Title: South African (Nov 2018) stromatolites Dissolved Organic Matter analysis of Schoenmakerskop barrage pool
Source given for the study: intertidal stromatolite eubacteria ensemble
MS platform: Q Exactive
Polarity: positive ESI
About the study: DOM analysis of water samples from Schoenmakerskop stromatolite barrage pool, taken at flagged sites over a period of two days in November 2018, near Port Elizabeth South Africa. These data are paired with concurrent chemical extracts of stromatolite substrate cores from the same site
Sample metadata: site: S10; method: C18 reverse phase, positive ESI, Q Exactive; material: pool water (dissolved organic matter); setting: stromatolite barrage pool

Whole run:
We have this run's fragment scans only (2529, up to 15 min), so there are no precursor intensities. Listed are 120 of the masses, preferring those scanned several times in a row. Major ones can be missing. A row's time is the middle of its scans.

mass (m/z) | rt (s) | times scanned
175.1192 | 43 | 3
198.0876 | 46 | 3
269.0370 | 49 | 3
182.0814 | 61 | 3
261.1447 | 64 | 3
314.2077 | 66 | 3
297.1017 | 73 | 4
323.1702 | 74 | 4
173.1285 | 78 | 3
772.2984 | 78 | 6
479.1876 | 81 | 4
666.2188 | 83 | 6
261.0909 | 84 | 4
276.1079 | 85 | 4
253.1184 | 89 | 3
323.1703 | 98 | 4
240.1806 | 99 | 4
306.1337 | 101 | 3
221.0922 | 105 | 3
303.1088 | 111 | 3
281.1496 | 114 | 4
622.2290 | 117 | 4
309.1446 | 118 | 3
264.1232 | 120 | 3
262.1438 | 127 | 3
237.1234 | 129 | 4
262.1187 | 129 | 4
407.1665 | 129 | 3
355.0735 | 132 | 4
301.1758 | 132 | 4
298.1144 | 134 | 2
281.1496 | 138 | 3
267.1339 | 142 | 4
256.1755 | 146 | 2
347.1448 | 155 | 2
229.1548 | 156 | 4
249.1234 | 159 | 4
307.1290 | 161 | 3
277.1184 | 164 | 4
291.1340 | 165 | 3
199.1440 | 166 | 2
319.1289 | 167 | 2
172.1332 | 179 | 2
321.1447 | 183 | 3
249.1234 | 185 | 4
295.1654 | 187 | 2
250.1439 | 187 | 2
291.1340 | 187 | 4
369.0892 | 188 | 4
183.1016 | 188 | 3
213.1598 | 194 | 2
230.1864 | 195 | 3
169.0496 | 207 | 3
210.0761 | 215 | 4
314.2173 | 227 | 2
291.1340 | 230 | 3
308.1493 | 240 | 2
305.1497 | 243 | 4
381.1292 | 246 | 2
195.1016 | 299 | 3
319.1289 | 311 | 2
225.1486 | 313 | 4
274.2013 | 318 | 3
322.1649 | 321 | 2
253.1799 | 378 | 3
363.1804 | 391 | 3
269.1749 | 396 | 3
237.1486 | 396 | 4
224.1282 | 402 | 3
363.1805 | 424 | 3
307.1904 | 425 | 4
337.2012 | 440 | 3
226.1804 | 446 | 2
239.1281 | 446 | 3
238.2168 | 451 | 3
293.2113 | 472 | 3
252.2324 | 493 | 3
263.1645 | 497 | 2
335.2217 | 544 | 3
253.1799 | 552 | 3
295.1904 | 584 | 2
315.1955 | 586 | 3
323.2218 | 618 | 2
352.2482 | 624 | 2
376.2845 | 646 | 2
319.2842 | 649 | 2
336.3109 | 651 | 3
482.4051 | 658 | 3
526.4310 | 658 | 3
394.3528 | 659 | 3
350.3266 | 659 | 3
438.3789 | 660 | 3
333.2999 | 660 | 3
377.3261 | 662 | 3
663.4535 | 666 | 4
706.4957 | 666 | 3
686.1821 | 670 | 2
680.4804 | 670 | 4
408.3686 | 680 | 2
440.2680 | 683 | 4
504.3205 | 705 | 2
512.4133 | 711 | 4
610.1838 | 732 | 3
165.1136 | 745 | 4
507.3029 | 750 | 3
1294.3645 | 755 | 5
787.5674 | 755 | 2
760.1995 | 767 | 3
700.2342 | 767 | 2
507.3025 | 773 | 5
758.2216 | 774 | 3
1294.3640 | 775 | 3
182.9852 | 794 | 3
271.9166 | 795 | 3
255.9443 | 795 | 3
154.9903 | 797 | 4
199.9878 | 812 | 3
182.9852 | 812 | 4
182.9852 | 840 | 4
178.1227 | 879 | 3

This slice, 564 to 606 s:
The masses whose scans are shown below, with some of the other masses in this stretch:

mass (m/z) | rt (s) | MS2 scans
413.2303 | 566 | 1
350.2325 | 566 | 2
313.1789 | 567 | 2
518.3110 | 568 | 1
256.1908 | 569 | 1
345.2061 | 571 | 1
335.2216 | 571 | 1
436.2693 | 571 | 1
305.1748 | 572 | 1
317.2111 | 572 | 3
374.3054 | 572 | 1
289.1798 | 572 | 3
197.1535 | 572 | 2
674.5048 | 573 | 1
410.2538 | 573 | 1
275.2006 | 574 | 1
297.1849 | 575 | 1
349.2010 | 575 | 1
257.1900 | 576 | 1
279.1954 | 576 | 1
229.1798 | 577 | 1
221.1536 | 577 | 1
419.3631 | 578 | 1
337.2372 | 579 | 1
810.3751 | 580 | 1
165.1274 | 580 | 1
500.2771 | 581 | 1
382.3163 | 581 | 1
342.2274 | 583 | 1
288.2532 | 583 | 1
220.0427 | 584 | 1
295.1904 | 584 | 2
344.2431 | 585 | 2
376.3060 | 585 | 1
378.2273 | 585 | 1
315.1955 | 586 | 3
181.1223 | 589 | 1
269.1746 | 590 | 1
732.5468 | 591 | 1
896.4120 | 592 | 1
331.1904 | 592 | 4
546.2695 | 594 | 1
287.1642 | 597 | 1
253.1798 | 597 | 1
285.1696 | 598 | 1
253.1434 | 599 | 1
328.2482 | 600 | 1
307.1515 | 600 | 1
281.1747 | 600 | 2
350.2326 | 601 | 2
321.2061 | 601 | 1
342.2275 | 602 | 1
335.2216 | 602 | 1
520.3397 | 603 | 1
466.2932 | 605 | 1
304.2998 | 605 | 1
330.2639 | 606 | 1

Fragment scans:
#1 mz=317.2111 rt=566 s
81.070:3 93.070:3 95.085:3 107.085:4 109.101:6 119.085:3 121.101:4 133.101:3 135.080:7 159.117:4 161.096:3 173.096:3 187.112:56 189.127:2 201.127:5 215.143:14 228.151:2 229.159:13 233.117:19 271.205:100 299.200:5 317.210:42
Composition C20H29O3+; not identified further. Estimated probability 1.00.
Assigned peaks: 109.101 C8H13+ | 135.080 C9H11O+ | 159.117 C12H15+ | 187.112 C13H15O+ | 201.127 C14H17O+ | 215.143 C15H19O+ | 229.159 C16H21O+ loss of C4H8O2 | 233.117 C14H17O3+ loss of C6H12 | 271.205 C19H27O+ loss of CH2O2 | 299.200 C20H27O2+ loss of H2O | 317.210 C20H29O3+ (precursor)

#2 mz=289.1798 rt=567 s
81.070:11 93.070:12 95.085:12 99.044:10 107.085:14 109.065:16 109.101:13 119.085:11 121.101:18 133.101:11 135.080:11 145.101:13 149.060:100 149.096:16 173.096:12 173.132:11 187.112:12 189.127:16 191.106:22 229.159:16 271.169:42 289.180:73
Composition C18H25O3+; not identified further. Estimated probability 1.00.
Assigned peaks: 81.070 C6H9+ | 93.070 C7H9+ | 95.085 C7H11+ | 99.044 C5H7O2+ | 107.085 C8H11+ | 109.065 C7H9O+ | 109.101 C8H13+ | 119.085 C9H11+ | 133.101 C10H13+ | 135.080 C9H11O+ | 145.101 C11H13+ | 149.060 C9H9O2+ | 149.096 C10H13O+ | 173.096 C12H13O+ | 173.132 C13H17+ | 187.112 C13H15O+ | 189.127 C13H17O+ | 191.106 C12H15O2+ loss of C6H10O | 229.159 C16H21O+ loss of C2H4O2 | 271.169 C18H23O2+ loss of H2O | 289.180 C18H25O3+ (precursor)

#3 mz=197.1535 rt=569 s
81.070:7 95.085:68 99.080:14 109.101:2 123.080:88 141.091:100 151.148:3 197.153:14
Composition C12H21O2+; not identified further. Estimated probability 1.00.
Assigned peaks: 81.070 C6H9+ | 95.085 C7H11+ | 99.080 C6H11O+ loss of C6H10O | 123.080 C8H11O+ loss of C4H10O | 141.091 C8H13O2+ loss of C4H8 | 197.153 C12H21O2+ (precursor)

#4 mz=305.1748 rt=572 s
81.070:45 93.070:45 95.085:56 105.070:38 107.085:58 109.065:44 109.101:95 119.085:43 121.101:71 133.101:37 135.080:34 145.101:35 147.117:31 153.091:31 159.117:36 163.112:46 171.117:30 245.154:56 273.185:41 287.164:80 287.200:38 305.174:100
Composition C18H25O4+; not identified further. Estimated probability 1.00.
Assigned peaks: 81.070 C6H9+ | 93.070 C7H9+ | 95.085 C7H11+ | 105.070 C8H9+ | 107.085 C8H11+ | 109.065 C7H9O+ | 109.101 C8H13+ | 119.085 C9H11+ | 133.101 C10H13+ | 135.080 C9H11O+ | 145.101 C11H13+ | 147.117 C11H15+ | 153.091 C9H13O2+ | 159.117 C12H15+ | 163.112 C11H15O+ | 171.117 C13H15+ | 245.154 C16H21O2+ loss of C2H4O2 | 287.164 C18H23O3+ loss of H2O | 305.174 C18H25O4+ (precursor)

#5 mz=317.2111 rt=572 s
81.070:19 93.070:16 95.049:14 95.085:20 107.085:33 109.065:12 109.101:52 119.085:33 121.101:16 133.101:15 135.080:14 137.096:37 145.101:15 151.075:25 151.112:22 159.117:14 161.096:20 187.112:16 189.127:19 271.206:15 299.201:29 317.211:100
Composition C20H29O3+; not identified further. Estimated probability 1.00.
Assigned peaks: 81.070 C6H9+ | 93.070 C7H9+ | 95.049 C6H7O+ | 95.085 C7H11+ | 107.085 C8H11+ | 109.065 C7H9O+ | 109.101 C8H13+ | 119.085 C9H11+ | 133.101 C10H13+ | 135.080 C9H11O+ | 137.096 C9H13O+ | 145.101 C11H13+ | 151.075 C9H11O2+ | 151.112 C10H15O+ | 159.117 C12H15+ | 161.096 C11H13O+ | 187.112 C13H15O+ | 189.127 C13H17O+ | 271.206 C19H27O+ loss of CH2O2 | 299.201 C20H27O2+ loss of H2O | 317.211 C20H29O3+ (precursor)

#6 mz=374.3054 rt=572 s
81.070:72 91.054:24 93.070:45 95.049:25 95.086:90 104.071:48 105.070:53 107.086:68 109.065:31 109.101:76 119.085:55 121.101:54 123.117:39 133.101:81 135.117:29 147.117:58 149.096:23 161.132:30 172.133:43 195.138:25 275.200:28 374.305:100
Ion formula probably C24H40NO2+. Estimated probability 0.76.
Assigned peaks: 81.070 C6H9+ | 91.054 C7H7+ | 93.070 C7H9+ | 95.049 C6H7O+ | 95.086 C7H11+ | 104.071 C4H10NO2+ | 105.070 C8H9+ | 107.086 C8H11+ | 109.065 C7H9O+ | 109.101 C8H13+ | 119.085 C9H11+ | 123.117 C9H15+ | 133.101 C10H13+ | 135.117 C10H15+ | 147.117 C11H15+ | 149.096 C10H13O+ | 161.132 C12H17+ | 172.133 C9H18NO2+ | 195.138 C12H19O2+ | 275.200 C18H27O2+ loss of C6H13N | 374.305 C24H40NO2+ (precursor)

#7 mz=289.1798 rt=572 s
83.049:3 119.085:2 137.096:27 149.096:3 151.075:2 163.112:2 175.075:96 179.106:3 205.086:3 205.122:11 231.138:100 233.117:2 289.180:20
Composition C18H25O3+; not identified further. Estimated probability 1.00.
Assigned peaks: 137.096 C9H13O+ | 175.075 C11H11O2+ | 205.122 C13H17O2+ loss of C5H8O | 231.138 C15H19O2+ loss of C3H6O | 289.180 C18H25O3+ (precursor)

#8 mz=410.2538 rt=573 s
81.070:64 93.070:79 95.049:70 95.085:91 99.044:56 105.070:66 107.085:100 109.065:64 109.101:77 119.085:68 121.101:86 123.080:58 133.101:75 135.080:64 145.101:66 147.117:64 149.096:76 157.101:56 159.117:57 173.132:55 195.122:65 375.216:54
Likely formula C22H32O6 ([M+NH4]+, ion C22H36NO6+). Estimated probability 0.99.
Assigned peaks: 81.070 C6H9+ | 93.070 C7H9+ | 95.049 C6H7O+ | 95.085 C7H11+ | 99.044 C5H7O2+ | 105.070 C8H9+ | 107.085 C8H11+ | 109.065 C7H9O+ | 109.101 C8H13+ | 119.085 C9H11+ | 123.080 C8H11O+ | 133.101 C10H13+ | 135.080 C9H11O+ | 145.101 C11H13+ | 147.117 C11H15+ | 149.096 C10H13O+ | 157.101 C12H13+ | 159.117 C12H15+ | 173.132 C13H17+ | 195.122 C8H19O5+ | 375.216 C22H31O5+ loss of H2O + NH3
Chance of each structure for C22H32O6 [M+NH4]+: Akaeolide, CCCC1C(=O)C2CCC3(C)CC(C)C(O3)C(O)C=C(C)C(=O)CC1OC2=O: 0.14 | other: 0.86

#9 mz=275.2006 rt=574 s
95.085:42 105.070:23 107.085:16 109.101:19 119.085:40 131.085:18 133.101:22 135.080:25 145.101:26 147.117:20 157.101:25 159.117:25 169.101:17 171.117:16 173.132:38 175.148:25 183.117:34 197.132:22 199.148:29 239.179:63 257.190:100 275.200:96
Composition C18H27O2+; not identified further. Estimated probability 1.00.
Assigned peaks: 95.085 C7H11+ | 105.070 C8H9+ | 107.085 C8H11+ | 109.101 C8H13+ | 119.085 C9H11+ | 131.085 C10H11+ | 133.101 C10H13+ | 135.080 C9H11O+ | 145.101 C11H13+ | 147.117 C11H15+ | 157.101 C12H13+ | 159.117 C12H15+ | 171.117 C13H15+ | 173.132 C13H17+ | 175.148 C13H19+ | 197.132 C15H17+ | 199.148 C15H19+ loss of C3H8O2 | 239.179 C18H23+ loss of 2 H2O | 257.190 C18H25O+ loss of H2O | 275.200 C18H27O2+ (precursor)

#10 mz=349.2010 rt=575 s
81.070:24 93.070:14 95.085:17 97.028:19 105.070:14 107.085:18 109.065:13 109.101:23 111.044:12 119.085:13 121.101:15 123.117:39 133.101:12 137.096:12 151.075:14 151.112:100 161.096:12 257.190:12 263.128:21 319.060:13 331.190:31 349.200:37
Composition C20H29O5+; not identified further. Estimated probability 1.00.
Assigned peaks: 81.070 C6H9+ | 93.070 C7H9+ | 95.085 C7H11+ | 97.028 C5H5O2+ | 105.070 C8H9+ | 107.085 C8H11+ | 109.065 C7H9O+ | 109.101 C8H13+ | 111.044 C6H7O2+ | 119.085 C9H11+ | 123.117 C9H15+ | 133.101 C10H13+ | 137.096 C9H13O+ | 151.075 C9H11O2+ | 151.112 C10H15O+ | 161.096 C11H13O+ | 257.190 C18H25O+ loss of C2H4O4 | 263.128 C15H19O4+ loss of C5H10O | 331.190 C20H27O4+ loss of H2O | 349.200 C20H29O5+ (precursor)

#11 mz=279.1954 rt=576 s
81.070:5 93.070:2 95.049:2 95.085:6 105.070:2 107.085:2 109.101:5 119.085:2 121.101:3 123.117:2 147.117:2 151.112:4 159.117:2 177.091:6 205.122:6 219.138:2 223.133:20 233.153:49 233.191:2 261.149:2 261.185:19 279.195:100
Likely formula C17H26O3 ([M+H]+, ion C17H27O3+). Estimated probability 0.89.
Assigned peaks: 81.070 C6H9+ | 93.070 C7H9+ | 95.049 C6H7O+ | 95.085 C7H11+ | 105.070 C8H9+ | 107.085 C8H11+ | 109.101 C8H13+ | 119.085 C9H11+ | 147.117 C11H15+ | 151.112 C10H15O+ | 159.117 C12H15+ | 177.091 C11H13O2+ | 205.122 C13H17O2+ loss of C4H10O | 219.138 C14H19O2+ loss of C3H8O | 223.133 C13H19O3+ loss of C4H8 | 233.153 C15H21O2+ loss of C2H6O | 233.191 C16H25O+ loss of CH2O2 | 261.185 C17H25O2+ loss of H2O | 279.195 C17H27O3+ (precursor)

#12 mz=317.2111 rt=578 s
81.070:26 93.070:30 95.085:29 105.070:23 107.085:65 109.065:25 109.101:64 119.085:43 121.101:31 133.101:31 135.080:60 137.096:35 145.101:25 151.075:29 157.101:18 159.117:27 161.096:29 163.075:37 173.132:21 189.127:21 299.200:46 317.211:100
Composition C20H29O3+; not identified further. Estimated probability 1.00.
Assigned peaks: 81.070 C6H9+ | 93.070 C7H9+ | 95.085 C7H11+ | 105.070 C8H9+ | 107.085 C8H11+ | 109.065 C7H9O+ | 109.101 C8H13+ | 119.085 C9H11+ | 133.101 C10H13+ | 135.080 C9H11O+ | 137.096 C9H13O+ | 145.101 C11H13+ | 151.075 C9H11O2+ | 157.101 C12H13+ | 159.117 C12H15+ | 161.096 C11H13O+ | 163.075 C10H11O2+ | 173.132 C13H17+ | 189.127 C13H17O+ | 299.200 C20H27O2+ loss of H2O | 317.211 C20H29O3+ (precursor)

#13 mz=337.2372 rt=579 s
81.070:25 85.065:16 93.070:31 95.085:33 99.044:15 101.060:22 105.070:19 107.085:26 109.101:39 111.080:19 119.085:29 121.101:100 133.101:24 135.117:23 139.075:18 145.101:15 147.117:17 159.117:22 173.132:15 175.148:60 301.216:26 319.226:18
Composition C20H33O4+; not identified further. Estimated probability 1.00.
Assigned peaks: 81.070 C6H9+ | 85.065 C5H9O+ | 93.070 C7H9+ | 95.085 C7H11+ | 99.044 C5H7O2+ | 101.060 C5H9O2+ | 105.070 C8H9+ | 107.085 C8H11+ | 109.101 C8H13+ | 111.080 C7H11O+ | 119.085 C9H11+ | 133.101 C10H13+ | 135.117 C10H15+ | 139.075 C8H11O2+ | 145.101 C11H13+ | 147.117 C11H15+ | 159.117 C12H15+ | 173.132 C13H17+ | 175.148 C13H19+ | 301.216 C20H29O2+ loss of 2 H2O | 319.226 C20H31O3+ loss of H2O

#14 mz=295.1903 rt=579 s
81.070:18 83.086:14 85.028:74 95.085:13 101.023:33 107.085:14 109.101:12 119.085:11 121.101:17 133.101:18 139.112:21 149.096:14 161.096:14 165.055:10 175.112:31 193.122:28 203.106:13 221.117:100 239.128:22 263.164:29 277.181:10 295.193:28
Likely formula C17H26O4 ([M+H]+, ion C17H27O4+). Estimated probability 0.83.
Assigned peaks: 81.070 C6H9+ | 83.086 C6H11+ | 85.028 C4H5O2+ | 95.085 C7H11+ | 101.023 C4H5O3+ | 107.085 C8H11+ | 109.101 C8H13+ | 119.085 C9H11+ | 133.101 C10H13+ | 139.112 C9H15O+ | 149.096 C10H13O+ | 161.096 C11H13O+ | 165.055 C9H9O3+ | 175.112 C12H15O+ | 193.122 C12H17O2+ | 221.117 C13H17O3+ loss of C4H10O | 239.128 C13H19O4+ loss of C4H8 | 263.164 C16H23O3+ loss of CH4O | 295.193 C17H27O4+ (precursor)

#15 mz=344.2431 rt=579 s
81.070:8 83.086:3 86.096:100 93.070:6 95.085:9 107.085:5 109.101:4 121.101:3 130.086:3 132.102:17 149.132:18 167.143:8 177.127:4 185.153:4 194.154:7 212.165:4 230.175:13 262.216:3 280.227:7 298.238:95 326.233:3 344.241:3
Likely formula C18H33NO5 ([M+H]+, ion C18H34NO5+). Estimated probability 0.96.
Assigned peaks: 81.070 C6H9+ | 86.096 C5H12N+ | 93.070 C7H9+ | 95.085 C7H11+ | 107.085 C8H11+ | 132.102 C6H14NO2+ | 149.132 C11H17+ | 167.143 C11H19O+ | 194.154 C12H20NO+ | 212.165 C12H22NO2+ | 230.175 C12H24NO3+ | 280.227 C17H30NO2+ loss of CH2O2 + H2O | 298.238 C17H32NO3+ loss of CH2O2 | 344.241 C18H34NO5+ (precursor)

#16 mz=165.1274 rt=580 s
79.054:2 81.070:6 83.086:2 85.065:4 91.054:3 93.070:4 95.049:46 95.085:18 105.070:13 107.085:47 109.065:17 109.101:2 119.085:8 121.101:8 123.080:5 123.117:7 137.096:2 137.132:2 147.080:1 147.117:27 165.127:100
Composition C11H17O+; not identified further. Estimated probability 1.00.
Assigned peaks: 79.054 C6H7+ loss of C5H10O | 81.070 C6H9+ loss of C5H8O | 85.065 C5H9O+ loss of C6H8 | 91.054 C7H7+ loss of C4H10O | 93.070 C7H9+ loss of C4H8O | 95.049 C6H7O+ loss of C5H10 | 95.085 C7H11+ loss of C4H6O | 105.070 C8H9+ loss of C3H8O | 107.085 C8H11+ loss of C3H6O | 109.065 C7H9O+ loss of C4H8 | 109.101 C8H13+ loss of C3H4O | 119.085 C9H11+ loss of C2H6O | 123.080 C8H11O+ loss of C3H6 | 123.117 C9H15+ loss of C2H2O | 137.132 C10H17+ loss of CO | 147.117 C11H15+ loss of H2O | 165.127 C11H17O+ (precursor)

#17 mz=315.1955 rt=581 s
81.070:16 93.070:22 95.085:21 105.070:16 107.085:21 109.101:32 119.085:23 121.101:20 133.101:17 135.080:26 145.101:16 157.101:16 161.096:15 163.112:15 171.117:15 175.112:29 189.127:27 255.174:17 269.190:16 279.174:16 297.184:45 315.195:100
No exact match. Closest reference: medrysone, CC(=O)C1CCC2C3CC(C)=C4CC(=O)CCC4(C)C3C(O)CC12C ([M+H]+ 345.2424), shifted by -30.0470 (-C2H6). (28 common, 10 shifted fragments) So [M+H]+ of C20H26O3. The link is tentative.
Assigned peaks: 81.070 C6H9+ | 93.070 C7H9+ | 95.085 C7H11+ | 105.070 C8H9+ | 107.085 C8H11+ | 109.101 C8H13+ | 119.085 C9H11+ | 133.101 C10H13+ | 135.080 C9H11O+ | 145.101 C11H13+ | 157.101 C12H13+ | 161.096 C11H13O+ | 163.112 C11H15O+ | 171.117 C13H15+ | 175.112 C12H15O+ | 189.127 C13H17O+ | 255.174 C18H23O+ loss of C2H4O2 | 269.190 C19H25O+ loss of CH2O2 | 279.174 C20H23O+ loss of 2 H2O | 297.184 C20H25O2+ loss of H2O | 315.195 C20H27O3+ (precursor)

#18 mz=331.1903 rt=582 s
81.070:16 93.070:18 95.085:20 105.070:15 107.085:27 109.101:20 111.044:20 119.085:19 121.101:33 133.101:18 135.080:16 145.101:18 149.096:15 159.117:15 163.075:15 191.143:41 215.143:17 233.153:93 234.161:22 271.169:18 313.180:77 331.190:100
Composition C20H27O4+; not identified further. Estimated probability 0.99.
Assigned peaks: 81.070 C6H9+ | 93.070 C7H9+ | 95.085 C7H11+ | 105.070 C8H9+ | 107.085 C8H11+ | 109.101 C8H13+ | 111.044 C6H7O2+ | 119.085 C9H11+ | 133.101 C10H13+ | 135.080 C9H11O+ | 145.101 C11H13+ | 149.096 C10H13O+ | 159.117 C12H15+ | 163.075 C10H11O2+ | 191.143 C13H19O+ | 215.143 C15H19O+ | 233.153 C15H21O2+ loss of C5H6O2 | 234.161 C15H22O2+• | 271.169 C18H23O2+ loss of C2H4O2 | 313.180 C20H25O3+ loss of H2O | 331.190 C20H27O4+ (precursor)

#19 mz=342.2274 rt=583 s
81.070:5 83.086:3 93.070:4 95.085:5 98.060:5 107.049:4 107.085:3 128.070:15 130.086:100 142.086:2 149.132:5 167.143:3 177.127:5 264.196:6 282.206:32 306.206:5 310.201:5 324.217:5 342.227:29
Composition C18H32NO5+; not identified further. Estimated probability 0.99. Class: Carboxylic acids and derivatives.
Assigned peaks: 81.070 C6H9+ | 95.085 C7H11+ | 98.060 C5H8NO+ | 107.049 C7H7O+ | 128.070 C6H10NO2+ | 130.086 C6H12NO2+ | 149.132 C11H17+ | 177.127 C12H17O+ | 264.196 C16H26NO2+ loss of C2H6O3 | 282.206 C16H28NO3+ loss of C2H4O2 | 306.206 C18H28NO3+ loss of 2 H2O | 310.201 C17H28NO4+ loss of CH4O | 324.217 C18H30NO4+ loss of H2O | 342.227 C18H32NO5+ (precursor)

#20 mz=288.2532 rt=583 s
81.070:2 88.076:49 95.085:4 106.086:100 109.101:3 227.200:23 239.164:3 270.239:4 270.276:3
C16H33NO3, seen as [M+H]+. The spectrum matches Lauryl diethanolamide, CCCCCCCCCCCC(=O)N(CCO)CCO (MSI level 2). Chain, branch and double-bond positions are not determined.
Assigned peaks: 81.070 C6H9+ | 88.076 C4H10NO+ | 95.085 C7H11+ | 106.086 C4H12NO2+ | 109.101 C8H13+ | 227.200 C14H27O2+ loss of C2H7NO

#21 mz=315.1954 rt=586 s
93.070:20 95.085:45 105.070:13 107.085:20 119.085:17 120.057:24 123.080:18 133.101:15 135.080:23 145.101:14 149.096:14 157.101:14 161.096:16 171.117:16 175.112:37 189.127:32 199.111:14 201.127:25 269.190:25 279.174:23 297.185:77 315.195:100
Composition C20H27O3+; not identified further. Estimated probability 1.00.
Assigned peaks: 93.070 C7H9+ | 95.085 C7H11+ | 105.070 C8H9+ | 107.085 C8H11+ | 119.085 C9H11+ | 120.057 C8H8O+• | 123.080 C8H11O+ | 133.101 C10H13+ | 135.080 C9H11O+ | 145.101 C11H13+ | 149.096 C10H13O+ | 157.101 C12H13+ | 161.096 C11H13O+ | 171.117 C13H15+ | 175.112 C12H15O+ | 189.127 C13H17O+ | 199.111 C14H15O+ | 201.127 C14H17O+ | 269.190 C19H25O+ loss of CH2O2 | 279.174 C20H23O+ loss of 2 H2O | 297.185 C20H25O2+ loss of H2O | 315.195 C20H27O3+ (precursor)

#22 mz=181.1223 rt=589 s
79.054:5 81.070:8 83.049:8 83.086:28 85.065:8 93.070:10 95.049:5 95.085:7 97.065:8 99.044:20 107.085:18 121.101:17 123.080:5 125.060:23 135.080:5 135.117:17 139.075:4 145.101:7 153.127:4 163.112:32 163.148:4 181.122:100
Composition C11H17O2+; not identified further. Estimated probability 1.00.
Assigned peaks: 79.054 C6H7+ | 81.070 C6H9+ | 83.049 C5H7O+ loss of C6H10O | 83.086 C6H11+ loss of C5H6O2 | 85.065 C5H9O+ loss of C6H8O | 93.070 C7H9+ loss of C4H8O2 | 95.049 C6H7O+ loss of C5H10O | 95.085 C7H11+ loss of C4H6O2 | 97.065 C6H9O+ loss of C5H8O | 99.044 C5H7O2+ loss of C6H10 | 107.085 C8H11+ loss of C3H6O2 | 123.080 C8H11O+ loss of C3H6O | 125.060 C7H9O2+ loss of C4H8 | 135.080 C9H11O+ loss of C2H6O | 135.117 C10H15+ loss of CH2O2 | 139.075 C8H11O2+ loss of C3H6 | 145.101 C11H13+ loss of 2 H2O | 153.127 C10H17O+ loss of CO | 163.112 C11H15O+ loss of H2O | 181.122 C11H17O2+ (precursor)

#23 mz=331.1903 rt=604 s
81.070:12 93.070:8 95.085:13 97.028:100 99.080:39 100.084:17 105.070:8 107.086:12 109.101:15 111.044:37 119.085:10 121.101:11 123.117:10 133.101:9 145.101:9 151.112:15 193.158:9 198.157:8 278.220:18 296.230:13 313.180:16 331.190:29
Composition C20H27O4+; not identified further. Estimated probability 1.00.
Assigned peaks: 81.070 C6H9+ | 93.070 C7H9+ | 95.085 C7H11+ | 97.028 C5H5O2+ | 99.080 C6H11O+ | 105.070 C8H9+ | 107.086 C8H11+ | 109.101 C8H13+ | 111.044 C6H7O2+ | 119.085 C9H11+ | 123.117 C9H15+ | 133.101 C10H13+ | 145.101 C11H13+ | 151.112 C10H15O+ | 193.158 C13H21O+ | 313.180 C20H25O3+ loss of H2O | 331.190 C20H27O4+ (precursor)

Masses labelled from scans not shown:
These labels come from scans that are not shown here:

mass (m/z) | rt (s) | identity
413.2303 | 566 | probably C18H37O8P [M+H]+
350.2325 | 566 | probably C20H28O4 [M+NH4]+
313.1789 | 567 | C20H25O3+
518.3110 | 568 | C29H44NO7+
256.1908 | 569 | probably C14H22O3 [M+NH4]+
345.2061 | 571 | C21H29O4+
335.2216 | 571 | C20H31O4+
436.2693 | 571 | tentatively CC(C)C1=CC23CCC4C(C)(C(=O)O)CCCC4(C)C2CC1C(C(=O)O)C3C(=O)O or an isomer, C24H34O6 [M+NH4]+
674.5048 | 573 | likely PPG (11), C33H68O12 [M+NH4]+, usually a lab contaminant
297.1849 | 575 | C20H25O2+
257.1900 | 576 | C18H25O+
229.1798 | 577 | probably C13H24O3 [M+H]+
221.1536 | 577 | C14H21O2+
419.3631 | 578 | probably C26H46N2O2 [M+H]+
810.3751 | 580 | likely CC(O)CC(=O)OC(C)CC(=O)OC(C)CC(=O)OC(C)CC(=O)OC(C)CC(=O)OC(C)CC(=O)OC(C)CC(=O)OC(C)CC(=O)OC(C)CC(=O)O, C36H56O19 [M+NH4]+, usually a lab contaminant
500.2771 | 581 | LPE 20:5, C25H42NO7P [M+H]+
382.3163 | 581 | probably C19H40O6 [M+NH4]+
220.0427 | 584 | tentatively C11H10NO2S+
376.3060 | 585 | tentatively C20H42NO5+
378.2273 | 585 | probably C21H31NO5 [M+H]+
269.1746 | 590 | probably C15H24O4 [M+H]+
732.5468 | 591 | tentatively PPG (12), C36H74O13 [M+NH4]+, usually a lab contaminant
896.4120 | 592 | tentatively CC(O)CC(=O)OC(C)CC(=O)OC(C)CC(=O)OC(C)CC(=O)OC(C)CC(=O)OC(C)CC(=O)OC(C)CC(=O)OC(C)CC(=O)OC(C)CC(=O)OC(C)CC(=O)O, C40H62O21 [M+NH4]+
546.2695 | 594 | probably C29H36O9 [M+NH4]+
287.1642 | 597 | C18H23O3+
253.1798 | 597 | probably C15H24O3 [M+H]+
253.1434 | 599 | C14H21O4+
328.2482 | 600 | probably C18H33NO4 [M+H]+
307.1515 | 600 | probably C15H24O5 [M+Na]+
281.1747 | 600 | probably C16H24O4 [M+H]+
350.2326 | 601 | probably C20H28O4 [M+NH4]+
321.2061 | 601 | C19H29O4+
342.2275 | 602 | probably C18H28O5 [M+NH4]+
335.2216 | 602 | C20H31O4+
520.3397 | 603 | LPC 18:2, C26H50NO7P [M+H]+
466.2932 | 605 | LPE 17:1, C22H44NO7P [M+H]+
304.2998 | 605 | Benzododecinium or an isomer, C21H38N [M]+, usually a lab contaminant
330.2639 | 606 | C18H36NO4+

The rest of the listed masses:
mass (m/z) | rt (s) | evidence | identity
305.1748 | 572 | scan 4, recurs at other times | C18H25O4+ (perhaps background, or a peak's tail)
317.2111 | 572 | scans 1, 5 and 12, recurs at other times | C20H29O3+ (perhaps background, or a peak's tail)
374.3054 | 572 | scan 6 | tentatively C24H40NO2+
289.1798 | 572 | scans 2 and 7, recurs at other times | C18H25O3+ (perhaps background, or a peak's tail)
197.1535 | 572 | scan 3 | C12H21O2+
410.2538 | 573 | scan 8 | probably C22H32O6 [M+NH4]+
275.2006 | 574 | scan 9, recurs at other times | C18H27O2+ (perhaps background, or a peak's tail)
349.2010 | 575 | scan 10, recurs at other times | C20H29O5+ (perhaps background, or a peak's tail)
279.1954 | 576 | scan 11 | probably C17H26O3 [M+H]+
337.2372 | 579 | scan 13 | C20H33O4+
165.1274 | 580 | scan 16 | C11H17O+
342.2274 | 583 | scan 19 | C18H32NO5+
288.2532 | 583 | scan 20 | putatively Lauryl diethanolamide or an isomer, C16H33NO3 [M+H]+, usually a lab contaminant
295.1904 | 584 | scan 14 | probably C17H26O4 [M+H]+
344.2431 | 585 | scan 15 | probably C18H33NO5 [M+H]+
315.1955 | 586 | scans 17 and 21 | probably C20H26O3 [M+H]+
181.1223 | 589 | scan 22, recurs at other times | C11H17O2+ (perhaps background, or a peak's tail)
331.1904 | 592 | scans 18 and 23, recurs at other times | C20H27O4+ (perhaps background, or a peak's tail)
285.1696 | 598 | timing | probably [M+H]+ of the molecule that gives 307.1515 (C15H24O5)

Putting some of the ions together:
- At 600 s, 2 masses probably come from one molecule, C15H24O5: 307.1515 [M+Na]+ and 285.1696 [M+H]+.